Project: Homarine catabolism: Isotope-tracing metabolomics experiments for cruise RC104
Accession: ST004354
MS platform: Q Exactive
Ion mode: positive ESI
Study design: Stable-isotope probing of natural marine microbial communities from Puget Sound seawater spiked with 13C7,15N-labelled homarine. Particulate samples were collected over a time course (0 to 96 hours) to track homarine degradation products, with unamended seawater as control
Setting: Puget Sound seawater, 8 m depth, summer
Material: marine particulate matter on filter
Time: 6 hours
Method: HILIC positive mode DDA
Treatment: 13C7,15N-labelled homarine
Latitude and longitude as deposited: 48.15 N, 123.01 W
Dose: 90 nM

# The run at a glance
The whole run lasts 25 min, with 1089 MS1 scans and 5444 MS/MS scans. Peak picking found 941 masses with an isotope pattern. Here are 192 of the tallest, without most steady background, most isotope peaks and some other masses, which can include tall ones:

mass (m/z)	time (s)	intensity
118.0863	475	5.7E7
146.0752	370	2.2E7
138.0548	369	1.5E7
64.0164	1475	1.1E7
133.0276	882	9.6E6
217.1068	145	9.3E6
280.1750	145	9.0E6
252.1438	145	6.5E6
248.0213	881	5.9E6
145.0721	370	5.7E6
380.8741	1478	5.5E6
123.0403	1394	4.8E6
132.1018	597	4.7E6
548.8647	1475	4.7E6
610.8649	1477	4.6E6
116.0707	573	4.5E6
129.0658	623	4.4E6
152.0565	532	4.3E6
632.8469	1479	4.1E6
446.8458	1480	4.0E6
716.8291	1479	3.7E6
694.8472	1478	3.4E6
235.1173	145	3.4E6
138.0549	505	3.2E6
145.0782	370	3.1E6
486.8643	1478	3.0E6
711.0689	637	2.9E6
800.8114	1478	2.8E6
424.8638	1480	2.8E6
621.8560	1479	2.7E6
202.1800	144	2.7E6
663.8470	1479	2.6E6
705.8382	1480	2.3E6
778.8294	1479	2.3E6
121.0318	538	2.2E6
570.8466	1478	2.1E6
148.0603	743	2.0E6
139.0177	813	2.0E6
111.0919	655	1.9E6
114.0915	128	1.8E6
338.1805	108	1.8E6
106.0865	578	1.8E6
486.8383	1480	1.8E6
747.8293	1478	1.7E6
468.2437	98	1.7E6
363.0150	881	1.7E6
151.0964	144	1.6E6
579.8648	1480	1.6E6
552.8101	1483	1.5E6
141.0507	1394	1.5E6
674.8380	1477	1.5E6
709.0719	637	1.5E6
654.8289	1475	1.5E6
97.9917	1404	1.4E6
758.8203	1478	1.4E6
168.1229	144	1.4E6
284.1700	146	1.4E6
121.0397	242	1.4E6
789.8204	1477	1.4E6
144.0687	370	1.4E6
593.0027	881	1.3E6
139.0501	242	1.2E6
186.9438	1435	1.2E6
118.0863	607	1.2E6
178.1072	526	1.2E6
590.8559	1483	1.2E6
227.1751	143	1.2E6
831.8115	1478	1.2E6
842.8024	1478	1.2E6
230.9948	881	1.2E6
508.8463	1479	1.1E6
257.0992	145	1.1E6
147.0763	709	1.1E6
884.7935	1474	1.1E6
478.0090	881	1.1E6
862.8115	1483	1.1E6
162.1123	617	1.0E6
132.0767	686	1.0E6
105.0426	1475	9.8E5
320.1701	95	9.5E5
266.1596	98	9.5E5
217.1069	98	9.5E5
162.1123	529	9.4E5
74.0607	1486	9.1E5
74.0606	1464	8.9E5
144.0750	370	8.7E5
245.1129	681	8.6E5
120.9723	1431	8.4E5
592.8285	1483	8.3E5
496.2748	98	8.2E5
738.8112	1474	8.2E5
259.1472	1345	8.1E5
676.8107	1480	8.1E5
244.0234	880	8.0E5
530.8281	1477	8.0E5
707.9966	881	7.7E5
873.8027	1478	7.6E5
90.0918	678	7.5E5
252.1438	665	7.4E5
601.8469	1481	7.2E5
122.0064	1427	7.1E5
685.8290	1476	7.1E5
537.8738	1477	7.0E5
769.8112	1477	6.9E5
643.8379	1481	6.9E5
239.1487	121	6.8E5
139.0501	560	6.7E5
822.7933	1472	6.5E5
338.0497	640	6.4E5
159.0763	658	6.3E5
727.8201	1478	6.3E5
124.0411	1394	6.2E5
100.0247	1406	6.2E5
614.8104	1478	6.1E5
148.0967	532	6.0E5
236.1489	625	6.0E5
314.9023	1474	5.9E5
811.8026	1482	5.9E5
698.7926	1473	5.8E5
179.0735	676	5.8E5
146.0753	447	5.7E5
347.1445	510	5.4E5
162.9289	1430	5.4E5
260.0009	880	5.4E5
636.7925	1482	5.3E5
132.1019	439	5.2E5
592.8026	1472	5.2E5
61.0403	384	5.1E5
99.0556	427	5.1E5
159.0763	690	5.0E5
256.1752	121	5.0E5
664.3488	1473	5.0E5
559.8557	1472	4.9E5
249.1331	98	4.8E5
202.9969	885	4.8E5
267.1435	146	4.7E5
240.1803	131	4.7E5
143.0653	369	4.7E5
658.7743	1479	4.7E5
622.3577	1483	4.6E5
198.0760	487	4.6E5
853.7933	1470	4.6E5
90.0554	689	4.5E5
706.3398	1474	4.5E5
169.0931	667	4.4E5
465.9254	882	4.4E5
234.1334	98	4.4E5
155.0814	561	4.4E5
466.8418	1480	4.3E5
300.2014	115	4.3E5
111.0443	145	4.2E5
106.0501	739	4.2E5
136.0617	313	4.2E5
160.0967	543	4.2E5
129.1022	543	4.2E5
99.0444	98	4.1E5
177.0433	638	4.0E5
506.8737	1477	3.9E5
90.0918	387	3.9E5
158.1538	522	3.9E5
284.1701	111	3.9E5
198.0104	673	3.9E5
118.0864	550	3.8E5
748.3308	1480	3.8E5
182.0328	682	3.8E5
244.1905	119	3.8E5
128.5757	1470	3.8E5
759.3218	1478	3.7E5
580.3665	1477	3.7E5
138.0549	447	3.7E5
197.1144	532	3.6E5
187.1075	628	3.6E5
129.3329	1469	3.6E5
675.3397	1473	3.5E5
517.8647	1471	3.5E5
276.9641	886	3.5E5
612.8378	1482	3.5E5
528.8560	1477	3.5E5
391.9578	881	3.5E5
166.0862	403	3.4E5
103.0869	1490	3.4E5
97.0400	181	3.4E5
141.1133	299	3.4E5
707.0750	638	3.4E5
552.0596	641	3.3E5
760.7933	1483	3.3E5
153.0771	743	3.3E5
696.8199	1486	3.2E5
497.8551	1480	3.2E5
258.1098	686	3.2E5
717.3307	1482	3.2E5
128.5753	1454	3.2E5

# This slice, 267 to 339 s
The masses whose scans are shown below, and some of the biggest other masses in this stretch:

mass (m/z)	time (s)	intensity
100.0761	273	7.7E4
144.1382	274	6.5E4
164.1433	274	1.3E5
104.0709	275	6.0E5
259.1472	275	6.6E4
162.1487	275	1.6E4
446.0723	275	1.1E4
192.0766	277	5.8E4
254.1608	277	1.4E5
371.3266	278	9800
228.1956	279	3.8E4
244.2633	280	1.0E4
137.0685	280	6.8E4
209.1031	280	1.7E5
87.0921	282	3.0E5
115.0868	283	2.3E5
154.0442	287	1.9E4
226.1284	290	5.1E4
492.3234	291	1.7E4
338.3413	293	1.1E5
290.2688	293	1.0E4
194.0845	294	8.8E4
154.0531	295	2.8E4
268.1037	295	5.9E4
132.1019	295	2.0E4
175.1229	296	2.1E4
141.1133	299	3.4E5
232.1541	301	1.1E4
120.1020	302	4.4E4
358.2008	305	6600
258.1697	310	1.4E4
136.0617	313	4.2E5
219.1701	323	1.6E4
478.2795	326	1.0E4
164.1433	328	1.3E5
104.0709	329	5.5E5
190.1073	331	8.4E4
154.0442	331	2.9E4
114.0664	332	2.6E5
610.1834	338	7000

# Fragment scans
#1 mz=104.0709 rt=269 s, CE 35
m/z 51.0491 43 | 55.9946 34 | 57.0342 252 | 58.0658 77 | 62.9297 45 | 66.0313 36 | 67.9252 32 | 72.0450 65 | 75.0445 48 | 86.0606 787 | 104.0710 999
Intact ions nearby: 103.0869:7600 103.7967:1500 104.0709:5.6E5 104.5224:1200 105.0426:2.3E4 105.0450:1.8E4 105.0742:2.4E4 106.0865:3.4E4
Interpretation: Likely 3-aminoisobutanoic acid, CC(CN)C(=O)O (C4H9NO2, [M+H]+).
Ranked candidates for C4H9NO2 [M+H]+:
3-aminoisobutanoic acid, CC(CN)C(=O)O, p=78%
not listed, p=22%
Annotated peaks:
57.0342 C3H5O+
58.0658 C3H8N+
72.0450 C3H6NO+
75.0445 C3H7O2+
86.0606 C4H8NO+
104.0710 C4H10NO2+ (precursor)

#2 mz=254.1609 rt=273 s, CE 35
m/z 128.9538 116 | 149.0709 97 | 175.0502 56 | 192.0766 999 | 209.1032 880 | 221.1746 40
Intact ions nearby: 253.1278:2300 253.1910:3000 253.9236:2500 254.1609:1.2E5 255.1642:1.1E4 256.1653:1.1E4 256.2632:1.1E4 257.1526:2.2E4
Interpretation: Precursor loses C2H7N to 209.1032. Small ions: 149.0709 C8H9N2O+.

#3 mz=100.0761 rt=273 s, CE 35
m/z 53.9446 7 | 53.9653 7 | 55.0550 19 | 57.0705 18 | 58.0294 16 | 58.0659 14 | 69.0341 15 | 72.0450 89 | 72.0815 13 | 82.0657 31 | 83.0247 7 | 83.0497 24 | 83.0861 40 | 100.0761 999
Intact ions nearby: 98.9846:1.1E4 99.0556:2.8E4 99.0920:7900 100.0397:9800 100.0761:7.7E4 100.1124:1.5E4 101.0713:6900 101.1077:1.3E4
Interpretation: Ion C5H10NO+, likely [M+H]+ of C5H9NO; structure open.
Ranked candidates for C5H9NO [M+H]+:
Butyl isocyanate, CCCCN=C=O, p=17%
4-ethylazetidin-2-one, CCC1CC(=O)N1, p=7%
not listed, p=76%
Annotated peaks:
55.0550 C4H7+
57.0705 C4H9+
58.0294 C2H4NO+
58.0659 C3H8N+
69.0341 C4H5O+
72.0450 C3H6NO+
72.0815 C4H10N+
82.0657 C5H8N+
83.0497 C5H7O+
100.0761 C5H10NO+ (precursor)

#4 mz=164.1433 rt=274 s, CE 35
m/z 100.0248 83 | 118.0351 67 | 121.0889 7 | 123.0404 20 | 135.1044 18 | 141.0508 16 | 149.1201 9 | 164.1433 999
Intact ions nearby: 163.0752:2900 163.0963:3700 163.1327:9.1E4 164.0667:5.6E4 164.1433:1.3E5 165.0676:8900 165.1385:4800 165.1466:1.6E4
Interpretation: Tentative composition C11H18N+.

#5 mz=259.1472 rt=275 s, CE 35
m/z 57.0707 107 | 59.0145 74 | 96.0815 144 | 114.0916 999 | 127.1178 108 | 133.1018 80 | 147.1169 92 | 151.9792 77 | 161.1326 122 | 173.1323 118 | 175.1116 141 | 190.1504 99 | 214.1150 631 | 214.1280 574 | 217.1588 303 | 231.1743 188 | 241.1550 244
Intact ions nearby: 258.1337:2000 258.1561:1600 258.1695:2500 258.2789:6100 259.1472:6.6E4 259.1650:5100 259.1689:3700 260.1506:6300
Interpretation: Small ions: 133.1018 C10H13+, 114.0916 C6H12NO+.

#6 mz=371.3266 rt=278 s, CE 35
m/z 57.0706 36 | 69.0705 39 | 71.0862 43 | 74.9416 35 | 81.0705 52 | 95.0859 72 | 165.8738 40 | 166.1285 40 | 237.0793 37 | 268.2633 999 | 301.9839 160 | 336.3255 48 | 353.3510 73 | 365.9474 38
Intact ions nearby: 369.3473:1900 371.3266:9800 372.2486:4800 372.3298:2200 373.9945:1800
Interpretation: Composition C21H43N2O3+; not identified further. Likely class: Carboxylic acids and derivatives.
Annotated peaks:
71.0862 C5H11+
81.0705 C6H9+
95.0859 C7H11+
268.2633 C17H34NO+

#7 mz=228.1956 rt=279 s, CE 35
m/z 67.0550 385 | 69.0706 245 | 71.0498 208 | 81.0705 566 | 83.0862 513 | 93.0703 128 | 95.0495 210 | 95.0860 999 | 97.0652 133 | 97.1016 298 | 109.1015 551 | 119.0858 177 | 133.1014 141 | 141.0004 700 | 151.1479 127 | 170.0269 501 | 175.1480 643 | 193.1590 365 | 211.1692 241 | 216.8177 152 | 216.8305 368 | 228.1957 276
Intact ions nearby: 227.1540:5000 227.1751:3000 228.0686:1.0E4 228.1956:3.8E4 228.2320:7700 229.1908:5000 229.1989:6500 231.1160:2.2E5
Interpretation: Ion C13H26NO2+, likely [M+H]+ of C13H25NO2; structure open.
Ranked candidates for C13H25NO2 [M+H]+:
13-aminotridec-8-enoic acid, NCCCCC=CCCCCCCC(=O)O, p=33%
not listed, p=67%
Annotated peaks:
67.0550 C5H7+
69.0706 C5H9+
71.0498 C4H7O+
81.0705 C6H9+
83.0862 C6H11+
93.0703 C7H9+
95.0495 C6H7O+
95.0860 C7H11+
97.0652 C6H9O+
97.1016 C7H13+
109.1015 C8H13+
119.0858 C9H11+
133.1014 C10H13+
151.1479 C11H19+
175.1480 C13H19+
193.1590 C13H21O+
211.1692 C13H23O2+
228.1957 C13H26NO2+ (precursor)

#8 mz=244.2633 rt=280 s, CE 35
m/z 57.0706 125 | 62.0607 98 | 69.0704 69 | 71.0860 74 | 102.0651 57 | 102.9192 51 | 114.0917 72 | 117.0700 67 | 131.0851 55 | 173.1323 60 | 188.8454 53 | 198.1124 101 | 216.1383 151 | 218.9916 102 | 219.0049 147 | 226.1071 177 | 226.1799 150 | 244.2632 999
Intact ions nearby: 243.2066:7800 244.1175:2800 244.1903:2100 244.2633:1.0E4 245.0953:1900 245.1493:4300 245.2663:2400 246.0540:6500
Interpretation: Ion C15H34NO+, likely [M+H]+ of C15H33NO; structure open.

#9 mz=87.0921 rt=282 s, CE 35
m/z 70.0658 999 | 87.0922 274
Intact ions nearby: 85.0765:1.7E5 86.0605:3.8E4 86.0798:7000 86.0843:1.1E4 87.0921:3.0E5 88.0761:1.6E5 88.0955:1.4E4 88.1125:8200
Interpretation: Ion C4H11N2+, likely [M+H]+ of C4H10N2; structure open.
Ranked candidates for C4H10N2 [M+H]+:
2-methylprop-1-ene-1,1-diamine, CC(C)=C(N)N, p=11%
1-imino-2-methylpropan-2-amine, CC(C)(N)C=N, p=4%
but-3-ene-1,1-diamine, C=CCC(N)N, p=4%
2-(methylideneamino)propan-2-amine, C=NC(C)(C)N, p=4%
pyrrolidin-3-amine, NC1CCNC1, p=3%
not listed, p=74%
Annotated peaks:
70.0658 C4H8N+
87.0922 C4H11N2+ (precursor)

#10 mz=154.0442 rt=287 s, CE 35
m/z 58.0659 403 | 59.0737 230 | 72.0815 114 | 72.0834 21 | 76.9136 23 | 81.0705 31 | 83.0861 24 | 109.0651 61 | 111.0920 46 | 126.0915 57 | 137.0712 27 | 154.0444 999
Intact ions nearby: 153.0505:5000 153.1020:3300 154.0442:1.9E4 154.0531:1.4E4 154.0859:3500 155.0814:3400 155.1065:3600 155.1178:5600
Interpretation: Small ions: 109.0651 C7H9O+, 81.0705 C6H9+. The spectrum may be mixed.

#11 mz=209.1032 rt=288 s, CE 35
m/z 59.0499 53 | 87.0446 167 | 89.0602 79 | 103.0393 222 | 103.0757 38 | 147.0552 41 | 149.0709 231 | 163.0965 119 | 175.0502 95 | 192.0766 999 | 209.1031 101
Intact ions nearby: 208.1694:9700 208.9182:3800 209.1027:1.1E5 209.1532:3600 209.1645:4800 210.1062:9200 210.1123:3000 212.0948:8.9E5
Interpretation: Composition C9H13N4O2+; not identified further.
Annotated peaks:
59.0499 C3H7O+
87.0446 C4H7O2+
147.0552 C8H7N2O+
149.0709 C8H9N2O+
192.0766 C9H10N3O2+
209.1031 C9H13N4O2+ (precursor)

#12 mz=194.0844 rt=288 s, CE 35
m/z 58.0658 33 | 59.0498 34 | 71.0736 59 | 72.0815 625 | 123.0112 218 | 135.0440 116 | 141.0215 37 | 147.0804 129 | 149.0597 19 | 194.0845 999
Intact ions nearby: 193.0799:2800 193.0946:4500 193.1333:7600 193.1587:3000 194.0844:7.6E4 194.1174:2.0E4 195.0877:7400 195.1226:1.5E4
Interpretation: Tentative composition C7H16NO3S+.
Annotated peaks:
58.0658 C3H8N+
59.0498 C3H7O+
72.0815 C4H10N+
123.0112 C3H7O3S+
194.0845 C7H16NO3S+ (precursor)

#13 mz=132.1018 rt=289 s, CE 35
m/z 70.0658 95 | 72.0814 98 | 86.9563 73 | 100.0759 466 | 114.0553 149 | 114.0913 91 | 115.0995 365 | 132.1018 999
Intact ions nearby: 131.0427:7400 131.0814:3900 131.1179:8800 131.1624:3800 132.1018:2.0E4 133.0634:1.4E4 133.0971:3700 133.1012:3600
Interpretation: Ion C6H14NO2+, likely [M+H]+ of C6H13NO2; structure open.
Annotated peaks:
70.0658 C4H8N+
72.0814 C4H10N+
100.0759 C5H10NO+
114.0913 C6H12NO+
132.1018 C6H14NO2+ (precursor)

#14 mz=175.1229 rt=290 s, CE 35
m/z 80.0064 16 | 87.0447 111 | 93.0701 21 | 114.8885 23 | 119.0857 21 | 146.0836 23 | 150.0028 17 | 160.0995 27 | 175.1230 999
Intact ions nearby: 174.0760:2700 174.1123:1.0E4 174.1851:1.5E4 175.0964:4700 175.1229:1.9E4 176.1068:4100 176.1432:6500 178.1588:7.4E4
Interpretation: Tentative composition C11H15N2+.

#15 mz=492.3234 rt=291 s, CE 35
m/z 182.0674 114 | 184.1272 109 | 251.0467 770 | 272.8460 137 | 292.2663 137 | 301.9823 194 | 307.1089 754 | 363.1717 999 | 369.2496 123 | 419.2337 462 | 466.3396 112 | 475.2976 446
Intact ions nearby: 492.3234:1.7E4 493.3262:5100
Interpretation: Ion C28H47NO4P+, likely [M+NH4]+ of C28H43O4P; structure open.

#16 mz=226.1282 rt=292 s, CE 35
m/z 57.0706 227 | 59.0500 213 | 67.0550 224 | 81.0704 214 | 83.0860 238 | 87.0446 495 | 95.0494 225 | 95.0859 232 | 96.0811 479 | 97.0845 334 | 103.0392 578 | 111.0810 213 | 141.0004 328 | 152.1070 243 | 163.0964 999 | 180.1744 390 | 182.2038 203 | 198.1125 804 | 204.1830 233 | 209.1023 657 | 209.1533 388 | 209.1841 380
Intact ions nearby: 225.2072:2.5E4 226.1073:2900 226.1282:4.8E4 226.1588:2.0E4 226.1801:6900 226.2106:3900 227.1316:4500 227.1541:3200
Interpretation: Tentative composition C8H20NO6+.
Annotated peaks:
57.0706 C4H9+
59.0500 C3H7O+
67.0550 C5H7+
81.0704 C6H9+
83.0860 C6H11+
87.0446 C4H7O2+
95.0494 C6H7O+
95.0859 C7H11+
96.0811 C6H10N+
103.0392 C4H7O3+
111.0810 C7H11O+
163.0964 C7H15O4+
209.1023 C8H17O6+

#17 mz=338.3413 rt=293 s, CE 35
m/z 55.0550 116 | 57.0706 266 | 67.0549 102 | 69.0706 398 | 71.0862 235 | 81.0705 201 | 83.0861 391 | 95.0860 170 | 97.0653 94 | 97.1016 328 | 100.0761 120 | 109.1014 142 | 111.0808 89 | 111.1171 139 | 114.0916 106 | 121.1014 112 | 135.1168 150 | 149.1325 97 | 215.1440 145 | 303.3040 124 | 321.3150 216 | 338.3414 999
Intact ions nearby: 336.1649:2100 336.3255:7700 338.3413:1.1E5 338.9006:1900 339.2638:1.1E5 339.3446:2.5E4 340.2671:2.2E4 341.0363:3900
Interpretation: Ion C22H44NO+, likely [M+H]+ of C22H43NO; structure open. Likely class: Fatty Acyls.
Annotated peaks:
55.0550 C4H7+
57.0706 C4H9+
67.0549 C5H7+
69.0706 C5H9+
71.0862 C5H11+
81.0705 C6H9+
83.0861 C6H11+
95.0860 C7H11+
97.0653 C6H9O+
97.1016 C7H13+
100.0761 C5H10NO+
109.1014 C8H13+
111.0808 C7H11O+
111.1171 C8H15+
114.0916 C6H12NO+
121.1014 C9H13+
135.1168 C10H15+
149.1325 C11H17+
321.3150 C22H41O+
338.3414 C22H44NO+ (precursor)

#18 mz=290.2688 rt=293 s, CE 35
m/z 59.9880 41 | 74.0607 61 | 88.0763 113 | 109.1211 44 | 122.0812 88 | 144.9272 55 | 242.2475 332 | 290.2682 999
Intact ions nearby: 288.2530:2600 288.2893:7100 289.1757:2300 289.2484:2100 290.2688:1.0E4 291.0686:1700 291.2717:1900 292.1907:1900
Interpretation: Composition C16H36NO3+; not identified further. Likely class: Organonitrogen compounds.
Annotated peaks:
74.0607 C3H8NO+
88.0763 C4H10NO+
122.0812 C4H12NO3+
242.2475 C15H32NO+
290.2682 C16H36NO3+ (precursor)

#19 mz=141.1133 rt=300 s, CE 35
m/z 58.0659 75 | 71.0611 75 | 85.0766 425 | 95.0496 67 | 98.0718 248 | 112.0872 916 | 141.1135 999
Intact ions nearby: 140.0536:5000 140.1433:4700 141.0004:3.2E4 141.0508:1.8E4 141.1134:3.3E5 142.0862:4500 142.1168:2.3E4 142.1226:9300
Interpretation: [M+H]+, C6H12N4, C1N2CN3CN1CN(C2)C3, Methenamine [level 2]. Belongs to Organoheterocyclic compounds > Triazinanes.
Annotated peaks:
58.0659 C3H8N+
71.0611 C3H7N2+
85.0766 C4H9N2+
98.0718 C4H8N3+
112.0872 C5H10N3+
141.1135 C6H13N4+ (precursor)

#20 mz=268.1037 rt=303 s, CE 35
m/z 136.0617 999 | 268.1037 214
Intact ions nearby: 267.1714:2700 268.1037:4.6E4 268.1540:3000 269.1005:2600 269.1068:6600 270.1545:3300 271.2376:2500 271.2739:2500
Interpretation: Composition C10H14N5O4+; not identified further.
Ranked candidates for C10H13N5O4 [M+H]+:
2-(hydroxymethyl)-5-(2-imino-1H-purin-9-yl)oxolane-3,4-diol, N=c1nc2c(c[nH]1)ncn2C1OC(CO)C(O)C1O, p=14%
Adenosine, Nc1ncnc2c1ncn2C1OC(CO)C(O)C1O, p=8%
2-(6-aminopurin-9-yl)-5-methoxyoxolane-3,4-diol, COC1OC(n2cnc3c(N)ncnc32)C(O)C1O, p=7%
Nc1nncc2c1ncn2C1OC(CO)C(O)C1O, p=3%
not listed, p=68%
Annotated peaks:
136.0617 C5H6N5+
268.1037 C10H14N5O4+ (precursor)

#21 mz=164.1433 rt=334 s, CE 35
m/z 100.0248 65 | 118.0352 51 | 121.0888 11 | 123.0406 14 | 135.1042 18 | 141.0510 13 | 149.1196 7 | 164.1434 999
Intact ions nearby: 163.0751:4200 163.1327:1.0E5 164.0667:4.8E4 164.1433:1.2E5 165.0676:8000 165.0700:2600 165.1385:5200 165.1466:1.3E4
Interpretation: Tentative composition C11H18N+.

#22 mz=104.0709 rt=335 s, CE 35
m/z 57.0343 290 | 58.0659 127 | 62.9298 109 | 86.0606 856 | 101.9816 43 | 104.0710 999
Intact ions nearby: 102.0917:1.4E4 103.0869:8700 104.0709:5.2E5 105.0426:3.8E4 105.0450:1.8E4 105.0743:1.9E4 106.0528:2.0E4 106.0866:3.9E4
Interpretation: Likely 3-aminoisobutanoic acid, CC(CN)C(=O)O (C4H9NO2, [M+H]+).
Ranked candidates for C4H9NO2 [M+H]+:
3-aminoisobutanoic acid, CC(CN)C(=O)O, p=80%
not listed, p=20%
Annotated peaks:
57.0343 C3H5O+
58.0659 C3H8N+
86.0606 C4H8NO+
104.0710 C4H10NO2+ (precursor)

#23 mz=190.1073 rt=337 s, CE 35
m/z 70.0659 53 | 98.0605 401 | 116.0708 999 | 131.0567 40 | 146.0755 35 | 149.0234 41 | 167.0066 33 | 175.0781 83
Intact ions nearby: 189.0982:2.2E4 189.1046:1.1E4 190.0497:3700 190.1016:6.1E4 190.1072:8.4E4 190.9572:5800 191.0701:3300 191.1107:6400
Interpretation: Formula candidates: C8H16NO4+ 0.95. If right, neutral C8H15NO4, [M+H]+. Under C8H16NO4+: assigned ions: 116.0708 C5H10NO2+, 98.0605 C5H8NO+, 70.0659 C4H8N+.

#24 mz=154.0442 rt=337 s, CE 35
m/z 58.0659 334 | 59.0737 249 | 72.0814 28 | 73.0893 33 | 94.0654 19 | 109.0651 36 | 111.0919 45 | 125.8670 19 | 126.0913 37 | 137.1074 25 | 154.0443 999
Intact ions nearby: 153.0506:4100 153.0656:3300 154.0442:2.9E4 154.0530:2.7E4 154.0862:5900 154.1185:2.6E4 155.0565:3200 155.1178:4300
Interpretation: Small ions: 109.0651 C7H9O+, 94.0654 C6H8N+. The spectrum may be mixed.

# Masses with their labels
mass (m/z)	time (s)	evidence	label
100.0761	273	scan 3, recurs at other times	probably C5H9NO [M+H]+ (perhaps background, or a peak's tail)
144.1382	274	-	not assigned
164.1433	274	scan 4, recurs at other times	tentatively C11H18N+ (perhaps background, or a peak's tail)
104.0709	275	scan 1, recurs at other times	likely 3-aminoisobutanoic acid, C4H9NO2 [M+H]+ (perhaps background, or a peak's tail)
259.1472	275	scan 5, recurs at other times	not assigned (perhaps background, or a peak's tail)
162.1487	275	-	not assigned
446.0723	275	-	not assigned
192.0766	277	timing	probably an in-source fragment of the molecule that gives 209.1031 (C9H13N4O2+)
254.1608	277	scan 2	not assigned
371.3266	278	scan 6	C21H43N2O3+
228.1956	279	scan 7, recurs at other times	probably C13H25NO2 [M+H]+ (perhaps background, or a peak's tail)
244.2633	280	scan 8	probably C15H33NO [M+H]+
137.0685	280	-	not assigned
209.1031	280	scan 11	C9H13N4O2+
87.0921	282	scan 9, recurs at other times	probably C4H10N2 [M+H]+ (perhaps background, or a peak's tail)
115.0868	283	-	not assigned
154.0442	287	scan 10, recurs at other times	not assigned (perhaps background, or a peak's tail)
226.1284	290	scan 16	tentatively C8H20NO6+
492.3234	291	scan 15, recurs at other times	probably C28H43O4P [M+NH4]+ (perhaps background, or a peak's tail)
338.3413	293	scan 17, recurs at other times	probably C22H43NO [M+H]+ (perhaps background, or a peak's tail)
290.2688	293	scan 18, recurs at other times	C16H36NO3+ (perhaps background, or a peak's tail)
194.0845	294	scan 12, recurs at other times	tentatively C7H16NO3S+ (perhaps background, or a peak's tail)
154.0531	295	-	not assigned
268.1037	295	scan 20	C10H14N5O4+
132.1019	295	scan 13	probably C6H13NO2 [M+H]+
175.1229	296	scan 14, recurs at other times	tentatively C11H15N2+ (perhaps background, or a peak's tail)
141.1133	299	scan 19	putatively Methenamine, C6H12N4 [M+H]+, usually a lab contaminant
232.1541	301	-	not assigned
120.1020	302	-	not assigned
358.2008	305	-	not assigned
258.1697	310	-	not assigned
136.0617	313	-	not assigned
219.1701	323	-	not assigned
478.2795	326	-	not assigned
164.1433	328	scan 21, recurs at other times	tentatively C11H18N+ (perhaps background, or a peak's tail)
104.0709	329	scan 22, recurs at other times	likely 3-aminoisobutanoic acid, C4H9NO2 [M+H]+ (perhaps background, or a peak's tail)
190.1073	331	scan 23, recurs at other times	not assigned (perhaps background, or a peak's tail)
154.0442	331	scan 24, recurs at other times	not assigned (perhaps background, or a peak's tail)
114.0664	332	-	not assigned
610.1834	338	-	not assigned